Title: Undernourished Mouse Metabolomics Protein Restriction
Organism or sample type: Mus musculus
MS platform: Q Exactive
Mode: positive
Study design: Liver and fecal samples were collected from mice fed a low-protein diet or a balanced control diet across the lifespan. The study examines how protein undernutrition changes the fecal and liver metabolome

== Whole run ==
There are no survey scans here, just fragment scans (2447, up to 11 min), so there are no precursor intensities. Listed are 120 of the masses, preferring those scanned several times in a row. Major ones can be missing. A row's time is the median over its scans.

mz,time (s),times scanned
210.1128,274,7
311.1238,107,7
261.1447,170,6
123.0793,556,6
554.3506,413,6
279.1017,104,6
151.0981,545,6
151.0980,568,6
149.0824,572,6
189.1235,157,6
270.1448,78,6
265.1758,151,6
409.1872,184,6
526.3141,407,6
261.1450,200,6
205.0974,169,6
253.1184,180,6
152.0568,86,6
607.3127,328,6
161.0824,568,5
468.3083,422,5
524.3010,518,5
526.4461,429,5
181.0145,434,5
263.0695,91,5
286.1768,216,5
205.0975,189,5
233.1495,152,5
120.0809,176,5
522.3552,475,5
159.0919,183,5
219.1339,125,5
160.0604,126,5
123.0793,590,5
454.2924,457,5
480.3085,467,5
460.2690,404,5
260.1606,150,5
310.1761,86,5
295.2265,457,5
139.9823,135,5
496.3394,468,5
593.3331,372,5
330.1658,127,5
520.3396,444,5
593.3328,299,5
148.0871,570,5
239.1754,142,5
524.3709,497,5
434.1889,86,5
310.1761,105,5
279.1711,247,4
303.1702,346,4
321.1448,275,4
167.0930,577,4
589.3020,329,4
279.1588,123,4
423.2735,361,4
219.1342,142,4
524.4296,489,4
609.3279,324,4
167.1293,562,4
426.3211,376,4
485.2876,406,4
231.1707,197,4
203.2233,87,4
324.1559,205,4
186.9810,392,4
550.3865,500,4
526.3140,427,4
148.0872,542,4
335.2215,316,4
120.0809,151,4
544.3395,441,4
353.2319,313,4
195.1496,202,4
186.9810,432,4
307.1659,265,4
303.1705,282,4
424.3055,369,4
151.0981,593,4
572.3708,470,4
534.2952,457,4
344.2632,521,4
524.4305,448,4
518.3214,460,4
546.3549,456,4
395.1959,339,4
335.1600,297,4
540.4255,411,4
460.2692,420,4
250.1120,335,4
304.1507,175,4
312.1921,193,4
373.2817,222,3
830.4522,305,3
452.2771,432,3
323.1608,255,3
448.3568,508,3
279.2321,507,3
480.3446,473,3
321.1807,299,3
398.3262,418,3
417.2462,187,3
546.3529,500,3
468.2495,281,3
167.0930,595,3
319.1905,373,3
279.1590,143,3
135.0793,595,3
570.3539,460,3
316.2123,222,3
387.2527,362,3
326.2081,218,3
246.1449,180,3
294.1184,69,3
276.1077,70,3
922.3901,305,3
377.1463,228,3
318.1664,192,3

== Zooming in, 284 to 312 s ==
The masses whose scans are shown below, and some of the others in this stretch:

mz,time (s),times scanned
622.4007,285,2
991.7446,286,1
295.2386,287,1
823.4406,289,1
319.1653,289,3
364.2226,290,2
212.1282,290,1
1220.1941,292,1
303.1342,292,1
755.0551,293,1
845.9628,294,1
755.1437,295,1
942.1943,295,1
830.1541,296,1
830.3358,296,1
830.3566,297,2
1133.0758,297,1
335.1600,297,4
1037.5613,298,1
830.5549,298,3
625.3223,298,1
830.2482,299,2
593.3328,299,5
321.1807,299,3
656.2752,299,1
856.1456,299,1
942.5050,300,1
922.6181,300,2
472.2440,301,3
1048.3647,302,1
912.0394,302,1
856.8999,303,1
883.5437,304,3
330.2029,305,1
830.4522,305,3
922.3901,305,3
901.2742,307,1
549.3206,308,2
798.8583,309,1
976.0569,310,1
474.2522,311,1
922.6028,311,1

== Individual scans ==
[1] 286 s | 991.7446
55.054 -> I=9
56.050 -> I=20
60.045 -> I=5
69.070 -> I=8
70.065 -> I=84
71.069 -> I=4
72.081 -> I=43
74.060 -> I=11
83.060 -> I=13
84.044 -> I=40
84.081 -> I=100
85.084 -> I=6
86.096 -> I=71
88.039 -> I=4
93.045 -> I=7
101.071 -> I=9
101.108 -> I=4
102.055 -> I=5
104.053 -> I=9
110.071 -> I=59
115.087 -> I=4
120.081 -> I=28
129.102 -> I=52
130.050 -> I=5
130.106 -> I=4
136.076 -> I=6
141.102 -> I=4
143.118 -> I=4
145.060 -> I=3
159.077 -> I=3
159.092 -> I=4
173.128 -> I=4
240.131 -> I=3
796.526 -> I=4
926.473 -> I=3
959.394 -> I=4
By mass alone: 136.076 C8H10NO+, 130.050 C5H8NO3+, 129.102 C6H13N2O+, 120.081 C8H10N+, 110.071 C5H8N3+, 102.055 C4H8NO2+, 101.071 C4H9N2O+, 93.045 C5H5N2+, 86.096 C5H12N+, 84.081 C5H10N+, 84.044 C4H6NO+, 83.060 C4H7N2+, 74.060 C3H8NO+, 72.081 C4H10N+, 70.065 C4H8N+, 69.070 C5H9+, 56.050 C3H6N+, 55.054 C4H7+. Often a marker: 120.081 (phenylalanine immonium), 110.071 (histidine immonium), 86.096 (leucine or isoleucine immonium); isomers are possible.

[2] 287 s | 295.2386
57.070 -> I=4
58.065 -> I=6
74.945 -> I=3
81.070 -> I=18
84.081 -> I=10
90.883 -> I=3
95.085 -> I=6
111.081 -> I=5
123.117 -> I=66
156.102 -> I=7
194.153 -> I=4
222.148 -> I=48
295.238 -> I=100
Ion C17H31N2O2+, likely [M+H]+ of C17H30N2O2; structure open. (p = 0.96).
Peak assignments:
- 295.238 C17H31N2O2+ (precursor)
- 222.148 C13H20NO2+ (loss of C4H11N)
- 194.153 C12H20NO+ (loss of C5H11NO)
- 156.102 C8H14NO2+ (loss of C9H17N)
- 123.117 C9H15+ (loss of C8H16N2O2)
- 111.081 C7H11O+ (loss of C10H20N2O)
- 95.085 C7H11+
- 84.081 C5H10N+
- 81.070 C6H9+
- 58.065 C3H8N+
- 57.070 C4H9+
Candidates for C17H30N2O2 [M+H]+, with the chance of each:
- CC1(C)CC(N2C(=O)CC(C(C)(C)C)C2=O)CC(C)(C)N1: 7%
- CCC(C)C1CC(=O)N(C2CC(C)(C)NC(C)(C)C2)C1=O: 5%
- CCCCC1CC(=O)N(C2CC(C)(C)NC(C)(C)C2)C1=O: 4%
- CC(C)CC1CC(=O)N(C2CC(C)(C)NC(C)(C)C2)C1=O: 3%
- none of these: 81%

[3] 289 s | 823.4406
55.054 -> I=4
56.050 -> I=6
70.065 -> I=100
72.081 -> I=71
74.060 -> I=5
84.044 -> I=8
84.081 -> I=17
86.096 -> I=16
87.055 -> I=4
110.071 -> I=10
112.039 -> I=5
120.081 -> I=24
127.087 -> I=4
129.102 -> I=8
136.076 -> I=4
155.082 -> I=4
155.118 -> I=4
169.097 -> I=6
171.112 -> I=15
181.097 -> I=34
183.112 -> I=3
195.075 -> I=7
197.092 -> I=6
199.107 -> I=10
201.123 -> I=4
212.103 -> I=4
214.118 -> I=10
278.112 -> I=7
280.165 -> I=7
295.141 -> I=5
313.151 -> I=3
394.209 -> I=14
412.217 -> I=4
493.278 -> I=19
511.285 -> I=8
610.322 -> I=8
Ion C41H59N8O10+, likely [M+H]+ of C41H58N8O10; structure open. (p = 0.83).
Peak assignments:
- 610.322 C32H44N5O7+
- 280.165 C14H22N3O3+
- 214.118 C9H16N3O3+
- 199.107 C9H15N2O3+
- 197.092 C9H13N2O3+
- 181.097 C9H13N2O2+
- 171.112 C8H15N2O2+
- 169.097 C8H13N2O2+
- 155.118 C8H15N2O+
- 129.102 C6H13N2O+
- 120.081 C8H10N+
- 112.039 C5H6NO2+
- 110.071 C5H8N3+
- 86.096 C5H12N+
- 84.081 C5H10N+
- 84.044 C4H6NO+
- 74.060 C3H8NO+
- 72.081 C4H10N+
- 70.065 C4H8N+
- 56.050 C3H6N+
- 55.054 C4H7+

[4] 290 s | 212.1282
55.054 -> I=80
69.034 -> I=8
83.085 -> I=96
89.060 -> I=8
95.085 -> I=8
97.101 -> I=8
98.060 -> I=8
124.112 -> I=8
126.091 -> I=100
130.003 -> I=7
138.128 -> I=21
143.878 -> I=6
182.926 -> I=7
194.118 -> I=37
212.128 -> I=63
Ion C11H18NO3+, likely [M+H]+ of C11H17NO3; structure open. (p = 0.84).
Peak assignments:
- 212.128 C11H18NO3+ (precursor)
- 194.118 C11H16NO2+ (loss of H2O)
- 138.128 C9H16N+ (loss of C2H2O3)
- 126.091 C7H12NO+ (loss of C4H6O2)
- 124.112 C8H14N+ (loss of C3H4O3)
- 98.060 C5H8NO+ (loss of C6H10O2)
- 97.101 C7H13+ (loss of C4H5NO3)
- 95.085 C7H11+ (loss of C4H7NO3)
- 83.085 C6H11+ (loss of C5H7NO3)
- 69.034 C4H5O+ (loss of C7H13NO2)
- 55.054 C4H7+ (loss of C7H11NO3)

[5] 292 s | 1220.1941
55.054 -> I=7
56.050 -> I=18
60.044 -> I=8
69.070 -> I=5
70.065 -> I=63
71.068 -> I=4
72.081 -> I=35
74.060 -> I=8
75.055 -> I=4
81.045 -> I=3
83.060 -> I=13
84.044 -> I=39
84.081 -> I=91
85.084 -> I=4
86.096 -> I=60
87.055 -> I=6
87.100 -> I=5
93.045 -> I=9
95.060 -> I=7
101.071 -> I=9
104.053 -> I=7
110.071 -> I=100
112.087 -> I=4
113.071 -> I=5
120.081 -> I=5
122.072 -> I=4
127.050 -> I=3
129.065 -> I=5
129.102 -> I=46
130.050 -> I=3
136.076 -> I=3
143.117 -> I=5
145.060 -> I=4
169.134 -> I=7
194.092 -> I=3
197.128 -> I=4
By mass alone: 169.134 C9H17N2O+, 129.102 C6H13N2O+, 110.071 C5H8N3+, 101.071 C4H9N2O+, 95.060 C5H7N2+, 93.045 C5H5N2+, 87.055 C3H7N2O+, 86.096 C5H12N+, 84.081 C5H10N+, 84.044 C4H6NO+, 83.060 C4H7N2+, 74.060 C3H8NO+, 72.081 C4H10N+, 70.065 C4H8N+, 60.044 C2H6NO+, 56.050 C3H6N+, 55.054 C4H7+. Often a marker: 110.071 (histidine immonium), 86.096 (leucine or isoleucine immonium), 84.081 (lysine or pipecolate immonium); isomers are possible.

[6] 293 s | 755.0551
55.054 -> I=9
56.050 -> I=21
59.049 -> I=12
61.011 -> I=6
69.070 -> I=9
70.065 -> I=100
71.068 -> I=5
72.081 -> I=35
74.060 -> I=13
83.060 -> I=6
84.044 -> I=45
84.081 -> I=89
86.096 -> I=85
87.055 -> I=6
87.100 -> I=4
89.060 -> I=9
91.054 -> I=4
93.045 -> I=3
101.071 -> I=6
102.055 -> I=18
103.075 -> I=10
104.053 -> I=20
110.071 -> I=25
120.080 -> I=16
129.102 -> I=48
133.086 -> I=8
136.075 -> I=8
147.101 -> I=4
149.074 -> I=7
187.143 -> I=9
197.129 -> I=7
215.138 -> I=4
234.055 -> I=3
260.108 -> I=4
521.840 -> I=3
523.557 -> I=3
By mass alone: 133.086 C6H13O3+, 129.102 C6H13N2O+, 120.080 C8H10N+, 103.075 C5H11O2+, 102.055 C4H8NO2+, 101.071 C4H9N2O+, 89.060 C4H9O2+, 87.055 C3H7N2O+, 86.096 C5H12N+, 84.081 C5H10N+, 84.044 C4H6NO+, 83.060 C4H7N2+, 74.060 C3H8NO+, 72.081 C4H10N+, 70.065 C4H8N+, 69.070 C5H9+, 59.049 C3H7O+, 56.050 C3H6N+, 55.054 C4H7+. Often a marker: 120.080 (phenylalanine immonium), 86.096 (leucine or isoleucine immonium), 84.081 (lysine or pipecolate immonium); isomers are possible.

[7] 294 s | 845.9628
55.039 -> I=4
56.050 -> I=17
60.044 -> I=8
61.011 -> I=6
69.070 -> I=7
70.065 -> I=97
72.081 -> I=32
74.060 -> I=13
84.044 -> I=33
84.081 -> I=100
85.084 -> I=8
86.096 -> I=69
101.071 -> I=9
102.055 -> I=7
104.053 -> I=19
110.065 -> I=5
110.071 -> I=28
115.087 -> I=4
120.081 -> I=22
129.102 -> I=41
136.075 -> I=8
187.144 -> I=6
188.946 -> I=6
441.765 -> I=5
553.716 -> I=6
By mass alone: 129.102 C6H13N2O+, 120.081 C8H10N+, 110.071 C5H8N3+, 102.055 C4H8NO2+, 101.071 C4H9N2O+, 86.096 C5H12N+, 84.081 C5H10N+, 84.044 C4H6NO+, 74.060 C3H8NO+, 72.081 C4H10N+, 70.065 C4H8N+, 69.070 C5H9+, 60.044 C2H6NO+, 56.050 C3H6N+. Often a marker: 120.081 (phenylalanine immonium), 110.071 (histidine immonium), 86.096 (leucine or isoleucine immonium); isomers are possible.

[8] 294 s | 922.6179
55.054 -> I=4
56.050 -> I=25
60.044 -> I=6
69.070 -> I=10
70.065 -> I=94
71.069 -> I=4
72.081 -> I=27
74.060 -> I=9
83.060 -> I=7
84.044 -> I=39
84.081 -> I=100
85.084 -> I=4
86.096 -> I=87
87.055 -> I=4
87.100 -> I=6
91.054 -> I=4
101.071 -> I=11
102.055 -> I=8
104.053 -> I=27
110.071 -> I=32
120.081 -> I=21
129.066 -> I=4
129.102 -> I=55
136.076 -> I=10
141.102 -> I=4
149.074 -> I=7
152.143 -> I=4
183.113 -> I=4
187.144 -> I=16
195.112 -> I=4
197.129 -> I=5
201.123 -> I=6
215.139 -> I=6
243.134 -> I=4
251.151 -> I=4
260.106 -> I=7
By mass alone: 136.076 C8H10NO+, 129.102 C6H13N2O+, 120.081 C8H10N+, 110.071 C5H8N3+, 102.055 C4H8NO2+, 101.071 C4H9N2O+, 86.096 C5H12N+, 84.081 C5H10N+, 84.044 C4H6NO+, 83.060 C4H7N2+, 74.060 C3H8NO+, 72.081 C4H10N+, 70.065 C4H8N+, 69.070 C5H9+, 60.044 C2H6NO+, 56.050 C3H6N+. Often a marker: 120.081 (phenylalanine immonium), 110.071 (histidine immonium), 86.096 (leucine or isoleucine immonium); isomers are possible.

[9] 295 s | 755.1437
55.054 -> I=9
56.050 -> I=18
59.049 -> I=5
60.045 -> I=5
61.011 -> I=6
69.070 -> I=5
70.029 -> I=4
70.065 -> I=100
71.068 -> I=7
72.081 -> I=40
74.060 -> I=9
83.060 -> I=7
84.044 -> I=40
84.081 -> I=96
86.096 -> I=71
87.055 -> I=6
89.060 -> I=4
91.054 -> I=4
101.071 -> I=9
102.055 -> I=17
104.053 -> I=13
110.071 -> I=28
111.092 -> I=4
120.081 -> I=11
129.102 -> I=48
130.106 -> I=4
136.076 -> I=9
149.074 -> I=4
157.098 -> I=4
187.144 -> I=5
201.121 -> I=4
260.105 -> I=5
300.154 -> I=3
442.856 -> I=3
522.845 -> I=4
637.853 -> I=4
Formula C22H34N4O23S ([M+H]+), rings plus double bonds: 8. No structure assigned.
Peak assignments:
- 187.144 C9H19N2O2+
- 136.076 C8H10NO+
- 129.102 C6H13N2O+
- 120.081 C8H10N+
- 110.071 C5H8N3+
- 104.053 C4H10NS+
- 102.055 C4H8NO2+
- 101.071 C4H9N2O+
- 89.060 C4H9O2+
- 87.055 C3H7N2O+
- 86.096 C5H12N+
- 84.081 C5H10N+
- 84.044 C4H6NO+
- 83.060 C4H7N2+
- 74.060 C3H8NO+
- 72.081 C4H10N+
- 70.065 C4H8N+
- 69.070 C5H9+
- 61.011 C2H5S+
- 60.045 C2H6NO+
- 59.049 C3H7O+
- 56.050 C3H6N+
- 55.054 C4H7+

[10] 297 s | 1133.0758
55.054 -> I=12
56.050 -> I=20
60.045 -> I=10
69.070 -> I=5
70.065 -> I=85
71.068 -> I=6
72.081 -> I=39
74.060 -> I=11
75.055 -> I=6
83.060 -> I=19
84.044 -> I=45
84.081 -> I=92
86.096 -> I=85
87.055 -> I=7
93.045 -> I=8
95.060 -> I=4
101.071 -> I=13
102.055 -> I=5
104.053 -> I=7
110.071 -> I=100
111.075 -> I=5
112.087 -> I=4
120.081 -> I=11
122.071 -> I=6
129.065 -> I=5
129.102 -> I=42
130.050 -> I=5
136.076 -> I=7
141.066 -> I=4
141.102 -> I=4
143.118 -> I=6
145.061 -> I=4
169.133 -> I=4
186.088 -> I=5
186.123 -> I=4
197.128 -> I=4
By mass alone: 136.076 C8H10NO+, 130.050 C5H8NO3+, 129.102 C6H13N2O+, 120.081 C8H10N+, 110.071 C5H8N3+, 101.071 C4H9N2O+, 93.045 C5H5N2+, 87.055 C3H7N2O+, 86.096 C5H12N+, 84.081 C5H10N+, 84.044 C4H6NO+, 83.060 C4H7N2+, 75.055 C2H7N2O+, 74.060 C3H8NO+, 72.081 C4H10N+, 70.065 C4H8N+, 69.070 C5H9+, 60.045 C2H6NO+, 56.050 C3H6N+, 55.054 C4H7+. Often a marker: 110.071 (histidine immonium), 86.096 (leucine or isoleucine immonium), 84.081 (lysine or pipecolate immonium); isomers are possible.

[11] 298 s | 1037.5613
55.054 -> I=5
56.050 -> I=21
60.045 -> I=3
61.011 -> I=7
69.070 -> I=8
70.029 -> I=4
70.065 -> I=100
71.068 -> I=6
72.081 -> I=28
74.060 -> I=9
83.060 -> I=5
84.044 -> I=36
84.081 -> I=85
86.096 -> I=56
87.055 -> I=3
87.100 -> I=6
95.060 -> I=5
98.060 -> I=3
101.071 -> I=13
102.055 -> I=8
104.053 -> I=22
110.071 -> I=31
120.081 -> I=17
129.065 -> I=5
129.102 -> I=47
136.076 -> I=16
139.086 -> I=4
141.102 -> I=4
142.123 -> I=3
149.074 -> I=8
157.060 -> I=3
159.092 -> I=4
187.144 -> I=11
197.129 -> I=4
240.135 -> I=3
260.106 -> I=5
By mass alone: 136.076 C8H10NO+, 129.102 C6H13N2O+, 129.065 C5H9N2O2+, 120.081 C8H10N+, 110.071 C5H8N3+, 102.055 C4H8NO2+, 101.071 C4H9N2O+, 86.096 C5H12N+, 84.081 C5H10N+, 84.044 C4H6NO+, 74.060 C3H8NO+, 72.081 C4H10N+, 70.065 C4H8N+, 69.070 C5H9+, 56.050 C3H6N+. Often a marker: 136.076 (tyrosine immonium), 120.081 (phenylalanine immonium), 110.071 (histidine immonium); isomers are possible.

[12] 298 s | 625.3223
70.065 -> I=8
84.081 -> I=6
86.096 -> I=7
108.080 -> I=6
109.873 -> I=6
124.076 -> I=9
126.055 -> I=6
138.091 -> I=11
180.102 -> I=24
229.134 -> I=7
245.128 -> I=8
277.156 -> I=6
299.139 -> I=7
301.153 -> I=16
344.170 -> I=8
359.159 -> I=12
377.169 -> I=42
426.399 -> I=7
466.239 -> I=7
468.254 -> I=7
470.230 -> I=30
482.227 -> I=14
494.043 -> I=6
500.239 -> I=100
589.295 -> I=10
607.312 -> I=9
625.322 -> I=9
Ion C33H45N4O8+, likely [M+H]+ of C33H44N4O8; structure open. (p = 0.94). Likely class: Tetrapyrroles and derivatives.
Peak assignments:
- 625.322 C33H45N4O8+ (precursor)
- 607.312 C33H43N4O7+ (loss of H2O)
- 500.239 C26H34N3O7+ (loss of C7H11NO)
- 482.227 C26H32N3O6+ (loss of C7H13NO2)
- 468.254 C31H34NO3+
- 466.239 C31H32NO3+
- 377.169 C19H25N2O6+
- 359.159 C19H23N2O5+
- 344.170 C16H26NO7+
- 301.153 C17H21N2O3+
- 299.139 C17H19N2O3+
- 245.128 C14H17N2O2+
- 229.134 C14H17N2O+
- 180.102 C10H14NO2+
- 138.091 C8H12NO+
- 126.055 C6H8NO2+
- 124.076 C7H10NO+
- 108.080 C7H10N+
- 86.096 C5H12N+
- 84.081 C5H10N+
- 70.065 C4H8N+

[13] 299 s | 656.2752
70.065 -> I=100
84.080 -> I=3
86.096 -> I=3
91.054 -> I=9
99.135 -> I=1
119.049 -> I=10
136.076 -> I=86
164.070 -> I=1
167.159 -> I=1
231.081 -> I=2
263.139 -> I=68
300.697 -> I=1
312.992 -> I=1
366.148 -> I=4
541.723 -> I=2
Ion C32H42N5O8S+, likely [M+H]+ of C32H41N5O8S; structure open. (p = 0.96). Likely class: Carboxylic acids and derivatives.
Peak assignments:
- 263.139 C14H19N2O3+
- 136.076 C8H10NO+
- 119.049 C8H7O+
- 91.054 C7H7+
- 70.065 C4H8N+

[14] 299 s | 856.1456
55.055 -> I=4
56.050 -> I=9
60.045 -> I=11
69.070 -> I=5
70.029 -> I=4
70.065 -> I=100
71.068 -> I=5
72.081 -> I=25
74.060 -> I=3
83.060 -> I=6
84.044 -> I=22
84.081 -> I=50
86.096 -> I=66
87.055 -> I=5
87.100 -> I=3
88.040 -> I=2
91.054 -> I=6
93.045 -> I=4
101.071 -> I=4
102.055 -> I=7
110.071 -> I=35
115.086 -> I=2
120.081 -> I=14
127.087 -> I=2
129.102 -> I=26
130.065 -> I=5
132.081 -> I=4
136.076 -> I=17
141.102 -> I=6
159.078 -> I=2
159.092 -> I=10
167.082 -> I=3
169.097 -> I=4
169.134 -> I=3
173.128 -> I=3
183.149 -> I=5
By mass alone: 159.092 C10H11N2+, 141.102 C7H13N2O+, 136.076 C8H10NO+, 130.065 C9H8N+, 129.102 C6H13N2O+, 120.081 C8H10N+, 110.071 C5H8N3+, 102.055 C4H8NO2+, 91.054 C7H7+, 87.055 C3H7N2O+, 86.096 C5H12N+, 84.081 C5H10N+, 84.044 C4H6NO+, 83.060 C4H7N2+, 72.081 C4H10N+, 70.065 C4H8N+, 60.045 C2H6NO+, 56.050 C3H6N+. Often a marker: 136.076 (tyrosine immonium), 110.071 (histidine immonium), 86.096 (leucine or isoleucine immonium); isomers are possible.

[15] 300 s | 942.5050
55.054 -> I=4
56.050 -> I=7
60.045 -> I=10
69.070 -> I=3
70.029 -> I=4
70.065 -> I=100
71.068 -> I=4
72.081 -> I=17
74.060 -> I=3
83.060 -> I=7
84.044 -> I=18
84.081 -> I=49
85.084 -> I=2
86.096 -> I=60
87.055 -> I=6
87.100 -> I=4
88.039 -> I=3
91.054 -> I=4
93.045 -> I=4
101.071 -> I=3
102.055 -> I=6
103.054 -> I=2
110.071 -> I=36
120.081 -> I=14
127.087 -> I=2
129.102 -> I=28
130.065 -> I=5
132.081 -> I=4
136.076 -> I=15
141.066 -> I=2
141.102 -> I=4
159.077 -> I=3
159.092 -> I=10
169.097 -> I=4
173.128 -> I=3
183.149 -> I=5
By mass alone: 159.092 C10H11N2+, 136.076 C8H10NO+, 130.065 C9H8N+, 129.102 C6H13N2O+, 120.081 C8H10N+, 110.071 C5H8N3+, 102.055 C4H8NO2+, 87.055 C3H7N2O+, 86.096 C5H12N+, 84.081 C5H10N+, 84.044 C4H6NO+, 83.060 C4H7N2+, 72.081 C4H10N+, 70.065 C4H8N+, 60.045 C2H6NO+, 56.050 C3H6N+. Often a marker: 110.071 (histidine immonium), 86.096 (leucine or isoleucine immonium), 84.081 (lysine or pipecolate immonium); isomers are possible.

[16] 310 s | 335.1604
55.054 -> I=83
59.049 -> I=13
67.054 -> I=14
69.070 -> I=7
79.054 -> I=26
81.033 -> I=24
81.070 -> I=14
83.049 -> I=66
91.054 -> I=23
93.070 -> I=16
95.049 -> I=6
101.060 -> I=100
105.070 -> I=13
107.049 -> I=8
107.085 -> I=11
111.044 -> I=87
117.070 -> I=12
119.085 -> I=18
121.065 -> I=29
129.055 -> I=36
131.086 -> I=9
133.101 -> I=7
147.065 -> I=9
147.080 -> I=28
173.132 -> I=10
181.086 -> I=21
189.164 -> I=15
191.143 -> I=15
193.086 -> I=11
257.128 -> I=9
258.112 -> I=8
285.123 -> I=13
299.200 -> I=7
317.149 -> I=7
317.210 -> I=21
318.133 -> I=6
Composition C17H23N2O5+; not identified further. This ion alone may not settle the call. (p = 0.91).
Peak assignments:
- 318.133 C17H20NO5+ (loss of NH3)
- 317.149 C17H21N2O4+ (loss of H2O)
- 285.123 C16H17N2O3+
- 258.112 C15H16NO3+ (loss of C2H7NO2)
- 257.128 C15H17N2O2+ (loss of C2H6O3)
- 193.086 C11H13O3+ (loss of C6H10N2O2)
- 191.143 C13H19O+ (loss of C4H4N2O4)
- 189.164 C14H21+ (loss of C3H2N2O5)
- 181.086 C10H13O3+ (loss of C7H10N2O2)
- 173.132 C13H17+ (loss of C4H6N2O5)
- 147.080 C10H11O+ (loss of C7H12N2O4)
- 147.065 C6H11O4+ (loss of C11H12N2O)
- 133.101 C10H13+
- 131.086 C10H11+
- 129.055 C6H9O3+
- 121.065 C8H9O+
- 119.085 C9H11+
- 117.070 C9H9+
- 111.044 C6H7O2+
- 107.085 C8H11+
- 107.049 C7H7O+
- 105.070 C8H9+
- 101.060 C5H9O2+
- 95.049 C6H7O+
- 93.070 C7H9+
- 91.054 C7H7+
- 83.049 C5H7O+
- 81.070 C6H9+
- 81.033 C5H5O+
- 79.054 C6H7+
- 69.070 C5H9+
- 67.054 C5H7+
- 59.049 C3H7O+
- 55.054 C4H7+

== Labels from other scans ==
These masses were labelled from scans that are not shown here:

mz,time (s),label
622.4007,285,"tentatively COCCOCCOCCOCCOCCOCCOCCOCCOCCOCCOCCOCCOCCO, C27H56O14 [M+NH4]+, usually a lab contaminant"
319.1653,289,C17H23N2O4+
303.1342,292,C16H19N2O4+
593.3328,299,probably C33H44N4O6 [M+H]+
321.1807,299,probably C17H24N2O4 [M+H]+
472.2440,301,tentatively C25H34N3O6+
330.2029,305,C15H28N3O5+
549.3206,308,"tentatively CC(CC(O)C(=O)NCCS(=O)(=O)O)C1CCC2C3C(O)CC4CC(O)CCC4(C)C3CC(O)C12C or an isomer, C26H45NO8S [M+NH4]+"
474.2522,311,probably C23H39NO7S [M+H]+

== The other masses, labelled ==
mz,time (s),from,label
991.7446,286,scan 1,unassigned
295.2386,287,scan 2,probably C17H30N2O2 [M+H]+
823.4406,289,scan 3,probably C41H58N8O10 [M+H]+
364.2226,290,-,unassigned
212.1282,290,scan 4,probably C11H17NO3 [M+H]+
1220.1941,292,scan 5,unassigned
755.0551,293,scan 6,unassigned
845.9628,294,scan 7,unassigned
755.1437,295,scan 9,probably C22H34N4O23S [M+H]+
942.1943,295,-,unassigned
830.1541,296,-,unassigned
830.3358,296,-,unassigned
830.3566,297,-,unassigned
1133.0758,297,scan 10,unassigned
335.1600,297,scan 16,probably C17H23N2O5+
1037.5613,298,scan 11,unassigned
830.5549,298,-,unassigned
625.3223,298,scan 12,probably C33H44N4O8 [M+H]+
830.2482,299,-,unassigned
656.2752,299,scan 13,probably C32H41N5O8S [M+H]+
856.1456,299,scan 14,unassigned
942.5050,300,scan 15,unassigned
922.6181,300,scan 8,unassigned
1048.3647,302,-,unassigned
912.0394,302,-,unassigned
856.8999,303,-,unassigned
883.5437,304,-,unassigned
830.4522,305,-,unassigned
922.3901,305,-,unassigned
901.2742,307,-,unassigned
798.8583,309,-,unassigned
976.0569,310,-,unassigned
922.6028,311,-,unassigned